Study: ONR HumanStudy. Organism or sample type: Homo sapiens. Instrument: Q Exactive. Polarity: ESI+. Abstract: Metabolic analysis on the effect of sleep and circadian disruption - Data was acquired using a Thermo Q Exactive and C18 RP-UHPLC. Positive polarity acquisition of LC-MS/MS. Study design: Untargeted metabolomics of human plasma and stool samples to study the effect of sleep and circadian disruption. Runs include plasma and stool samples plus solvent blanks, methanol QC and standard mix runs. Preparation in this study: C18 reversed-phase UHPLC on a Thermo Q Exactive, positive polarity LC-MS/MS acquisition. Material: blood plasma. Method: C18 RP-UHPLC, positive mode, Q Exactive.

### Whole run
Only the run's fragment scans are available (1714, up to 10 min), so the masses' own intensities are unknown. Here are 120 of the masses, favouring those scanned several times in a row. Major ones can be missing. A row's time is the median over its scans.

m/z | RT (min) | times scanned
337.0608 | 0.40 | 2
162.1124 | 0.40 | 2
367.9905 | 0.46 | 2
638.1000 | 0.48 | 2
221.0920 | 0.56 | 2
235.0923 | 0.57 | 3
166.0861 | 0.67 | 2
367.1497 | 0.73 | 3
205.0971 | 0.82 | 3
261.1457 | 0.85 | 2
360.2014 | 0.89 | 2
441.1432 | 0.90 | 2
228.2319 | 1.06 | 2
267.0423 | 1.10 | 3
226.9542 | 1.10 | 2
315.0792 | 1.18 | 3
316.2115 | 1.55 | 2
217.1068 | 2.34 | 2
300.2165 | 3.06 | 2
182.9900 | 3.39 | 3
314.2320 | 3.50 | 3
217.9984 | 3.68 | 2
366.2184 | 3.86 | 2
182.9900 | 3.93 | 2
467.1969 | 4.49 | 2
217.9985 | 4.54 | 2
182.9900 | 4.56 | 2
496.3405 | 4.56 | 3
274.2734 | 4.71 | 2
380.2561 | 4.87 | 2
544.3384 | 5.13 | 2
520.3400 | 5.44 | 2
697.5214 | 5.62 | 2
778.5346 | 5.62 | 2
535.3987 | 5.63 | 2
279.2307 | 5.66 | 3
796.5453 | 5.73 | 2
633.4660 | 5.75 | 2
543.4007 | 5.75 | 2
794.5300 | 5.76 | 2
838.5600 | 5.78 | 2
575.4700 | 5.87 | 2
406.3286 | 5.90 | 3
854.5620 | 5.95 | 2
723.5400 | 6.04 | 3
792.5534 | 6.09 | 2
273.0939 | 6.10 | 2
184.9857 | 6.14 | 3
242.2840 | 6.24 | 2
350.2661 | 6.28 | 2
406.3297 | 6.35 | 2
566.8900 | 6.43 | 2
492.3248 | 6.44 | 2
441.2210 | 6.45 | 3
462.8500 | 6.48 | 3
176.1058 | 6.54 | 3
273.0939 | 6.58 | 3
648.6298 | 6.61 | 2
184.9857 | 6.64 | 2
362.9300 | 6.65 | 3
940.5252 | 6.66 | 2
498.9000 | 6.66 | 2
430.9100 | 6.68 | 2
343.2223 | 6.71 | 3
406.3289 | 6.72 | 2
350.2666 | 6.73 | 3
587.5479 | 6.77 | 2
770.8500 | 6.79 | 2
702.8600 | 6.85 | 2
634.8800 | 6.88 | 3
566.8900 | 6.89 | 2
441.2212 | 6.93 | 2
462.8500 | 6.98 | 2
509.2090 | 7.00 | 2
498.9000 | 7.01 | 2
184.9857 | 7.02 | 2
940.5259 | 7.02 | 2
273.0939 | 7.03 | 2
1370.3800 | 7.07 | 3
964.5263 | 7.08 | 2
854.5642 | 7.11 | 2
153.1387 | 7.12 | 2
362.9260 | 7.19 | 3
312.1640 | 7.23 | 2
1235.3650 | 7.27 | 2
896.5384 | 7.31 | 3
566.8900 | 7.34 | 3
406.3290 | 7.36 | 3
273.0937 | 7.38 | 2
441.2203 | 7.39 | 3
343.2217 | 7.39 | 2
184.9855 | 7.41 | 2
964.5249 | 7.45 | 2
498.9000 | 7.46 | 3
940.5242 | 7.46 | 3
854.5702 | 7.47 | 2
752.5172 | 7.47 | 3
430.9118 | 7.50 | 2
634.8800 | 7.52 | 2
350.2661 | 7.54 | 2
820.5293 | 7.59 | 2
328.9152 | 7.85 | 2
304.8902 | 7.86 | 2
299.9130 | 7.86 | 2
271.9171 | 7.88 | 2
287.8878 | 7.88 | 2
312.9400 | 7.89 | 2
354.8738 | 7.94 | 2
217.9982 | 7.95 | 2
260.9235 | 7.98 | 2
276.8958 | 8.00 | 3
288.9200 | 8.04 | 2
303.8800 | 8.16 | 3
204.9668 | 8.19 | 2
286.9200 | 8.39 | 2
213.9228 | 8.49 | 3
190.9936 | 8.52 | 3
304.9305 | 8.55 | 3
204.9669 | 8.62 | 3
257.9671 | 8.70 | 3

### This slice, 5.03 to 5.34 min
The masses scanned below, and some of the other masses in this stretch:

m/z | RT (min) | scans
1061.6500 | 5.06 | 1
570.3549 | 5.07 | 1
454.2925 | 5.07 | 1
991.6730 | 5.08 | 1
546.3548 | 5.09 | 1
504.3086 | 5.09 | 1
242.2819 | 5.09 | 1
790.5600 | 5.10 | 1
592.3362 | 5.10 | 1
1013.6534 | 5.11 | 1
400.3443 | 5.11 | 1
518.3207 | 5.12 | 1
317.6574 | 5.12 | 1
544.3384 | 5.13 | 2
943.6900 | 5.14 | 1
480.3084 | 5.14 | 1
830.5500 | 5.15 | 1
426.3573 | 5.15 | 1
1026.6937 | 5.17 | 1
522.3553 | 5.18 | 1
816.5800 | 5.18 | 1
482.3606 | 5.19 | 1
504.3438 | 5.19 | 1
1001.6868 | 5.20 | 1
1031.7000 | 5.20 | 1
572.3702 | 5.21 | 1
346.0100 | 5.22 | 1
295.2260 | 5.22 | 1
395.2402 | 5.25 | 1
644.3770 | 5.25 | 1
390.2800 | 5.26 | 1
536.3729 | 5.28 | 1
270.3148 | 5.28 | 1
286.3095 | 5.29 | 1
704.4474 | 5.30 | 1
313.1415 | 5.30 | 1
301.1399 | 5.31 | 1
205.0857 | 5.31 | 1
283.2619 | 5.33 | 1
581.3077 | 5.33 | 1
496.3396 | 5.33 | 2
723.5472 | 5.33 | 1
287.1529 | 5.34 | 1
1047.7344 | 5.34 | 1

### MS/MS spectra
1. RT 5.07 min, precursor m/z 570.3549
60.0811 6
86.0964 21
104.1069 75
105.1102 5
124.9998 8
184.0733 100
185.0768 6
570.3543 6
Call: LPC 22:5, C30H52NO7P, [M+H]+; lysophosphatidylcholine by its class-specific fragments.
Fragment ions:
m/z 60.0811 C3H10N+
m/z 86.0964 C5H12N+
m/z 104.1069 C5H14NO+
m/z 124.9998 C2H6O4P+
m/z 184.0733 C5H15NO4P+
m/z 570.3543 C30H53NO7P+ precursor

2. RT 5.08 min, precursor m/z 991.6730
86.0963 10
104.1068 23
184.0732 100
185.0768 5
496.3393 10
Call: Composition C48H101N2O14P2+; not identified further.
Fragment ions:
m/z 86.0963 C5H12N+
m/z 104.1068 C5H14NO+
m/z 184.0732 C5H15NO4P+

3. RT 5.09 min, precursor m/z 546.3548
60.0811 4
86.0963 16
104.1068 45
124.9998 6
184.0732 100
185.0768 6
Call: Lipid: LPC 20:3 (C28H52NO7P, [M+H]+). Double-bond position and branching are not determined.
Fragment ions:
m/z 60.0811 C3H10N+
m/z 86.0963 C5H12N+
m/z 104.1068 C5H14NO+
m/z 124.9998 C2H6O4P+
m/z 184.0732 C5H15NO4P+

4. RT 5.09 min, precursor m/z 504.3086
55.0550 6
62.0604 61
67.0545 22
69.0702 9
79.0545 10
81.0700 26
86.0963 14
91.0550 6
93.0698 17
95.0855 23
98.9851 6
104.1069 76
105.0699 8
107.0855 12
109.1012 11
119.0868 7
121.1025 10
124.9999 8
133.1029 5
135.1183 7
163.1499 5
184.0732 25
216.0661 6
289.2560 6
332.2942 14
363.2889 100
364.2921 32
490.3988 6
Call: Composition C25H47NO7P+; not identified further.
Fragment ions:
m/z 55.0550 C4H7+
m/z 62.0604 C2H8NO+
m/z 67.0545 C5H7+
m/z 69.0702 C5H9+
m/z 79.0545 C6H7+
m/z 81.0700 C6H9+
m/z 86.0963 C5H12N+
m/z 91.0550 C7H7+
m/z 93.0698 C7H9+
m/z 95.0855 C7H11+
m/z 98.9851 H4O4P+
m/z 104.1069 C5H14NO+
m/z 105.0699 C8H9+
m/z 107.0855 C8H11+
m/z 109.1012 C8H13+
m/z 119.0868 C9H11+
m/z 124.9999 C2H6O4P+
m/z 184.0732 C5H15NO4P+
m/z 216.0661 C12H10NO3+
m/z 332.2942 C22H38NO+
m/z 363.2889 C23H39O3+

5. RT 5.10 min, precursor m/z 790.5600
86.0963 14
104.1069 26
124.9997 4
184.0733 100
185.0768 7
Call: Likely formula C42H80NO10P ([M+H]+, ion C42H81NO10P+).
Fragment ions:
m/z 86.0963 C5H12N+
m/z 104.1069 C5H14NO+
m/z 124.9997 C2H6O4P+
m/z 184.0733 C5H15NO4P+

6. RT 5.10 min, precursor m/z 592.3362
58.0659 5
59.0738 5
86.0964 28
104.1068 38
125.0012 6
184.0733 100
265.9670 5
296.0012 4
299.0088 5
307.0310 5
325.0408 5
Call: Elutes with scan 1, and the two masses fit one molecule, C30H52NO7P, as [M+H]+ there and [M+Na]+ here. That would make the ion C30H52NNaO7P+.
Fragment ions:
m/z 58.0659 C3H8N+
m/z 86.0964 C5H12N+
m/z 104.1068 C5H14NO+

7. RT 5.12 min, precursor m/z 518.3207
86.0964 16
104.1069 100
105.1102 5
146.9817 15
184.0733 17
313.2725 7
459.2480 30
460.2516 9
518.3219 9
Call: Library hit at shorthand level: LPC 16:0 | C24H50NO7P | [M+Na]+.
Fragment ions:
m/z 86.0964 C5H12N+
m/z 104.1069 C5H14NO+
m/z 146.9817 C2H5NaO4P+
m/z 313.2725 C19H37O3+
m/z 459.2480 C21H41NaO7P+ (loss of C3H9N)
m/z 518.3219 C24H50NNaO7P+ precursor

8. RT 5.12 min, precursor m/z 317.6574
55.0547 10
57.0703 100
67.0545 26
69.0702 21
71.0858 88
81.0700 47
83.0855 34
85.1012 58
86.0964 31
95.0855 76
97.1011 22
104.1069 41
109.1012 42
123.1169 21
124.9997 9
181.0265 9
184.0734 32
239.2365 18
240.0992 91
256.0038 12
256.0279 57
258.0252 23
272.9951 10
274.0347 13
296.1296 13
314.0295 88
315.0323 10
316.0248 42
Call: Small ions: 109.1012 C8H13+, 104.1069 C5H14NO+, 97.1011 C7H13+, 95.0855 C7H11+, 86.0964 C5H12N+, 85.1012 C6H13+, 83.0855 C6H11+, 81.0700 C6H9+, 71.0858 C5H11+, 69.0702 C5H9+, 67.0545 C5H7+, 57.0703 C4H9+, 55.0547 C4H7+. Commonly read as 104.1069 (choline), though other structures fit.

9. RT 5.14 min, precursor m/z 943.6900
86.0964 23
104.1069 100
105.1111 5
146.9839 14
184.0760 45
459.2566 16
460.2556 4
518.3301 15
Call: Small ions: 104.1069 C5H14NO+, 86.0964 C5H12N+. Commonly read as 104.1069 (choline), though other structures fit.

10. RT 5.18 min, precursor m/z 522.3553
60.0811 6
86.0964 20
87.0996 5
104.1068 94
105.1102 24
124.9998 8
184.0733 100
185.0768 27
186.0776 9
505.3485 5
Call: Level 3: LPC 18:1 | C26H52NO7P | [M+H]+. The chain is known only by its carbons and double bonds.
Fragment ions:
m/z 60.0811 C3H10N+
m/z 86.0964 C5H12N+
m/z 104.1068 C5H14NO+
m/z 124.9998 C2H6O4P+
m/z 184.0733 C5H15NO4P+

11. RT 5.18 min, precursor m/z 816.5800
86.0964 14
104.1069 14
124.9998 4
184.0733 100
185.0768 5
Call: Ion formula probably C44H83NO10P+.
Fragment ions:
m/z 86.0964 C5H12N+
m/z 104.1069 C5H14NO+
m/z 124.9998 C2H6O4P+
m/z 184.0733 C5H15NO4P+

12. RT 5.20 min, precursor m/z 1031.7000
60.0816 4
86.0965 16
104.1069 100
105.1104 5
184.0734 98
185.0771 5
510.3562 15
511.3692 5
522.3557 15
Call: Small ions: 104.1069 C5H14NO+, 86.0965 C5H12N+. Commonly read as 104.1069 (choline), though other structures fit.

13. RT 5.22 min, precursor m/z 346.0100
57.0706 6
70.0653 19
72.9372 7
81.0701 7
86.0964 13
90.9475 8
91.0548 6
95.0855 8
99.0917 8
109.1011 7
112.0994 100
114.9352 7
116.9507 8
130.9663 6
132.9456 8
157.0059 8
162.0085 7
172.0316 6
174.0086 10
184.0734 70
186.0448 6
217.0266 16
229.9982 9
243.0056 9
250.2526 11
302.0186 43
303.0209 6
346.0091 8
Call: Likely metal adduct ion.

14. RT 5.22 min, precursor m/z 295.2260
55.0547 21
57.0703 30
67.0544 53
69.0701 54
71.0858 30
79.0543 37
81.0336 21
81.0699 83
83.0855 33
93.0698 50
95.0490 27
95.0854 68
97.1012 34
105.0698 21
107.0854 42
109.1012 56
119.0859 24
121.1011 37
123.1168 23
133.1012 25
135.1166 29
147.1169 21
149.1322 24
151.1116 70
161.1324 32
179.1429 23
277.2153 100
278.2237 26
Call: Composition C18H31O3+; not identified further.
Fragment ions:
m/z 55.0547 C4H7+
m/z 57.0703 C4H9+
m/z 67.0544 C5H7+
m/z 69.0701 C5H9+
m/z 71.0858 C5H11+
m/z 79.0543 C6H7+
m/z 81.0336 C5H5O+
m/z 81.0699 C6H9+
m/z 83.0855 C6H11+
m/z 93.0698 C7H9+
m/z 95.0490 C6H7O+
m/z 95.0854 C7H11+
m/z 97.1012 C7H13+
m/z 105.0698 C8H9+
m/z 107.0854 C8H11+
m/z 109.1012 C8H13+
m/z 119.0859 C9H11+
m/z 121.1011 C9H13+
m/z 123.1168 C9H15+
m/z 133.1012 C10H13+
m/z 135.1166 C10H15+
m/z 147.1169 C11H15+
m/z 149.1322 C11H17+
m/z 151.1116 C10H15O+
m/z 161.1324 C12H17+
m/z 179.1429 C12H19O+
m/z 277.2153 C18H29O2+ (loss of H2O)

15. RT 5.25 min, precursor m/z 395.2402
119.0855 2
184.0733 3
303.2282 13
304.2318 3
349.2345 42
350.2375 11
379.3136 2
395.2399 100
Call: Ion formula probably C20H36NaO6+.
Fragment ions:
m/z 119.0855 C9H11+
m/z 303.2282 C18H32NaO2+ (loss of C2H4O4)
m/z 349.2345 C19H34NaO4+ (loss of CH2O2)
m/z 395.2399 C20H36NaO6+ precursor

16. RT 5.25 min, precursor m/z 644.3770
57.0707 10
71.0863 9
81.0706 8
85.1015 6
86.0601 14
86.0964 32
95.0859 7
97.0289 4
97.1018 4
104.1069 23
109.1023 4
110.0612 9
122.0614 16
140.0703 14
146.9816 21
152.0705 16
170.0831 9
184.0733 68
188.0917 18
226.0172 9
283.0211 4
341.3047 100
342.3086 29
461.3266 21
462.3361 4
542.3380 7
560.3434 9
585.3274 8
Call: Composition C29H59NO12P+; not identified further. Class: Glycerophospholipids.
Fragment ions:
m/z 57.0707 C4H9+
m/z 71.0863 C5H11+
m/z 81.0706 C6H9+
m/z 85.1015 C6H13+
m/z 86.0601 C4H8NO+
m/z 86.0964 C5H12N+
m/z 95.0859 C7H11+
m/z 97.0289 C5H5O2+
m/z 97.1018 C7H13+
m/z 104.1069 C5H14NO+
m/z 109.1023 C8H13+
m/z 110.0612 C6H8NO+
m/z 140.0703 C7H10NO2+
m/z 152.0705 C8H10NO2+
m/z 184.0733 C5H15NO4P+
m/z 188.0917 C8H14NO4+
m/z 283.0211 C8H12O9P+
m/z 341.3047 C21H41O3+
m/z 461.3266 C28H45O5+
m/z 462.3361 C24H49NO5P+
Chance of each structure for C29H58NO12P [M+H]+:
CCCCCCCCCCCCCCCCCC(=O)OC(CO)COP(=O)(O)OCCNCC1(O)OCC(O)C(O)C1O 10%
CCCCCCCCCCCCCCCCCC(=O)OCC(O)COP(=O)(O)OCCNCC1(O)OCC(O)C(O)C1O 9%
CCCCCCCCCCCCCCCCCC(=O)OCC(O)COP(=O)(O)OCCNC1OC(CO)C(O)C(O)C1O (in silico) 4%
CCCCCCCCCCCCCCCCCC(=O)OC(CO)COP(=O)(O)OCCNC1OC(CO)C(O)C(O)C1O (in silico) 3%
something else 74%

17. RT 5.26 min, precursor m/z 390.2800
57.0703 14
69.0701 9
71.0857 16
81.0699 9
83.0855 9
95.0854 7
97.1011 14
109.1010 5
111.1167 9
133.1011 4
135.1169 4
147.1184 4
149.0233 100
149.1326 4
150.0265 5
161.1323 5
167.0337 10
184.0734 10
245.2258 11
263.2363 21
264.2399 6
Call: Small ions: 111.1167 C8H15+, 109.1010 C8H13+, 97.1011 C7H13+, 95.0854 C7H11+, 83.0855 C6H11+, 81.0699 C6H9+, 71.0857 C5H11+, 69.0701 C5H9+, 57.0703 C4H9+.

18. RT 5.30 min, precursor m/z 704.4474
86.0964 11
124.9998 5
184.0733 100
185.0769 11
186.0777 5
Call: Tentatively the lipid PC 28:3;O2 (C36H66NO10P, [M+H]+).
Fragment ions:
m/z 86.0964 C5H12N+
m/z 124.9998 C2H6O4P+
m/z 184.0733 C5H15NO4P+

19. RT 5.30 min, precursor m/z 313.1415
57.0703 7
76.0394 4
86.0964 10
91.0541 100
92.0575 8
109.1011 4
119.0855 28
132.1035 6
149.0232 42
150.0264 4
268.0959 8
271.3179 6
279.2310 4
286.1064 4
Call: Likely Benzyl butyl phthalate, CCCCOC(=O)c1ccccc1C(=O)OCc1ccccc1 or a close isomer (C19H20O4, [M+H]+).
Fragment ions:
m/z 57.0703 C4H9+
m/z 91.0541 C7H7+
m/z 109.1011 C8H13+
m/z 119.0855 C9H11+
m/z 149.0232 C8H5O3+

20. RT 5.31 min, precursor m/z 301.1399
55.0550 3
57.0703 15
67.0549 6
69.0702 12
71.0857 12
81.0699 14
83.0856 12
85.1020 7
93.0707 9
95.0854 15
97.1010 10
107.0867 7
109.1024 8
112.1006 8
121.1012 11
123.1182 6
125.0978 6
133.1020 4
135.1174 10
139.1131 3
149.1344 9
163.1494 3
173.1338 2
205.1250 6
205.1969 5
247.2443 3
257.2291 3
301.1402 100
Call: Likely formula C16H22O4 ([M+Na]+, ion C16H22NaO4+).
Fragment ions:
m/z 55.0550 C4H7+
m/z 57.0703 C4H9+
m/z 67.0549 C5H7+
m/z 69.0702 C5H9+
m/z 71.0857 C5H11+
m/z 81.0699 C6H9+
m/z 83.0856 C6H11+
m/z 85.1020 C6H13+
m/z 93.0707 C7H9+
m/z 95.0854 C7H11+
m/z 97.1010 C7H13+
m/z 107.0867 C8H11+
m/z 109.1024 C8H13+
m/z 121.1012 C9H13+
m/z 133.1020 C10H13+
m/z 135.1174 C10H15+
m/z 163.1494 C12H19+
m/z 173.1338 C13H17+
m/z 301.1402 C16H22NaO4+ precursor

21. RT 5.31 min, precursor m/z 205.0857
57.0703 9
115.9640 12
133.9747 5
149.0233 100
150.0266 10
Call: Composition C12H13O3+; not identified further.
Fragment ions:
m/z 57.0703 C4H9+
m/z 149.0233 C8H5O3+ (loss of C4H8)
Chance of each structure for C12H14O4 [M+H-H2O]+:
Monobutyl phthalate, CCCCOC(=O)c1ccccc1C(=O)O 40%
something else 60%

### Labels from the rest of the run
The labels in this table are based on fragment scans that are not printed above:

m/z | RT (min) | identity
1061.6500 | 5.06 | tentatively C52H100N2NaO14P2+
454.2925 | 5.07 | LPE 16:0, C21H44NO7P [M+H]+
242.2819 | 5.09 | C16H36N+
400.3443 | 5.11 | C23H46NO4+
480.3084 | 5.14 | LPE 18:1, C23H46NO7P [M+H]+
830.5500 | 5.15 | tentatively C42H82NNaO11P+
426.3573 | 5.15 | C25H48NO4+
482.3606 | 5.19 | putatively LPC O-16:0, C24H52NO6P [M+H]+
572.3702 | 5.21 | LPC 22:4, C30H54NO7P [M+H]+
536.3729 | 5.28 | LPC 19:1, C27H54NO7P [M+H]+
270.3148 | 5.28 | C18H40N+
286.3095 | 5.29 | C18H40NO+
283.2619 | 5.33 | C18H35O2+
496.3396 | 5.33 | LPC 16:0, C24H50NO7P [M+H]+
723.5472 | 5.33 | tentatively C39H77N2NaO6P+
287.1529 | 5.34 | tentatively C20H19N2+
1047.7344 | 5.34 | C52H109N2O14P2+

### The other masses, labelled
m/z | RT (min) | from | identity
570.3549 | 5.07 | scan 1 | LPC 22:5, C30H52NO7P [M+H]+
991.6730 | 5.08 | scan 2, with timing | probably [2M+H]+ of the molecule that gives 518.3207 (putatively LPC 16:0)
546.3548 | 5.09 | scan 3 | LPC 20:3, C28H52NO7P [M+H]+
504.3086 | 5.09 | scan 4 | C25H47NO7P+
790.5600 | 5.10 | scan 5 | probably C42H80NO10P [M+H]+
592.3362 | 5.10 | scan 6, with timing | probably [M+Na]+ of the molecule that gives 570.3549 (LPC 22:5)
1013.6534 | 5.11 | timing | probably [2M+Na]+ of the molecule that gives 518.3207 (putatively LPC 16:0)
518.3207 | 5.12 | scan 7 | putatively LPC 16:0, C24H50NO7P [M+Na]+
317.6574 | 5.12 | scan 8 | no label
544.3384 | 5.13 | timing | probably [M+Na]+ of the molecule that gives 522.3553 (LPC 18:1)
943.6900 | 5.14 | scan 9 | no label
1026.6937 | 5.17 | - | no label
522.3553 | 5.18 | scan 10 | LPC 18:1, C26H52NO7P [M+H]+
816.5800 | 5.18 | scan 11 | tentatively C44H83NO10P+
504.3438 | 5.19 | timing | probably [M+Na]+ of the molecule that gives 482.3606 (putatively LPC O-16:0)
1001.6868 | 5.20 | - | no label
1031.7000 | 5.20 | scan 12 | no label
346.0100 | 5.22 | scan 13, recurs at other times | probably a metal adduct ion (perhaps background, or a peak's tail)
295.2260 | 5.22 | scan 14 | C18H31O3+
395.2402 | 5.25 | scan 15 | tentatively C20H36NaO6+
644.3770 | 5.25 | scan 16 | C29H59NO12P+
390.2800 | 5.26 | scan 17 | no label
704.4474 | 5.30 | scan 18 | tentatively PC 28:3;O2, C36H66NO10P [M+H]+
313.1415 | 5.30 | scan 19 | likely Benzyl butyl phthalate or an isomer, C19H20O4 [M+H]+, usually a lab contaminant
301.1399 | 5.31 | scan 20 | probably C16H22O4 [M+Na]+
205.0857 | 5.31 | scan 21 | C12H13O3+
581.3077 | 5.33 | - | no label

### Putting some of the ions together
- At 5.07 min, 2 masses probably come from one molecule, LPC 22:5 (C30H52NO7P): 570.3549 [M+H]+ and 592.3362 [M+Na]+.
- At 5.12 min, 3 masses probably come from one molecule, putatively LPC 16:0 (C24H50NO7P): 518.3207 [M+Na]+, 991.6730 [2M+H]+ and 1013.6534 [2M+Na]+.
- At 5.18 min, 2 masses probably come from one molecule, LPC 18:1 (C26H52NO7P): 522.3553 [M+H]+ and 544.3384 [M+Na]+.
- At 5.19 min, 2 masses probably come from one molecule, putatively LPC O-16:0 (C24H52NO6P): 482.3606 [M+H]+ and 504.3438 [M+Na]+.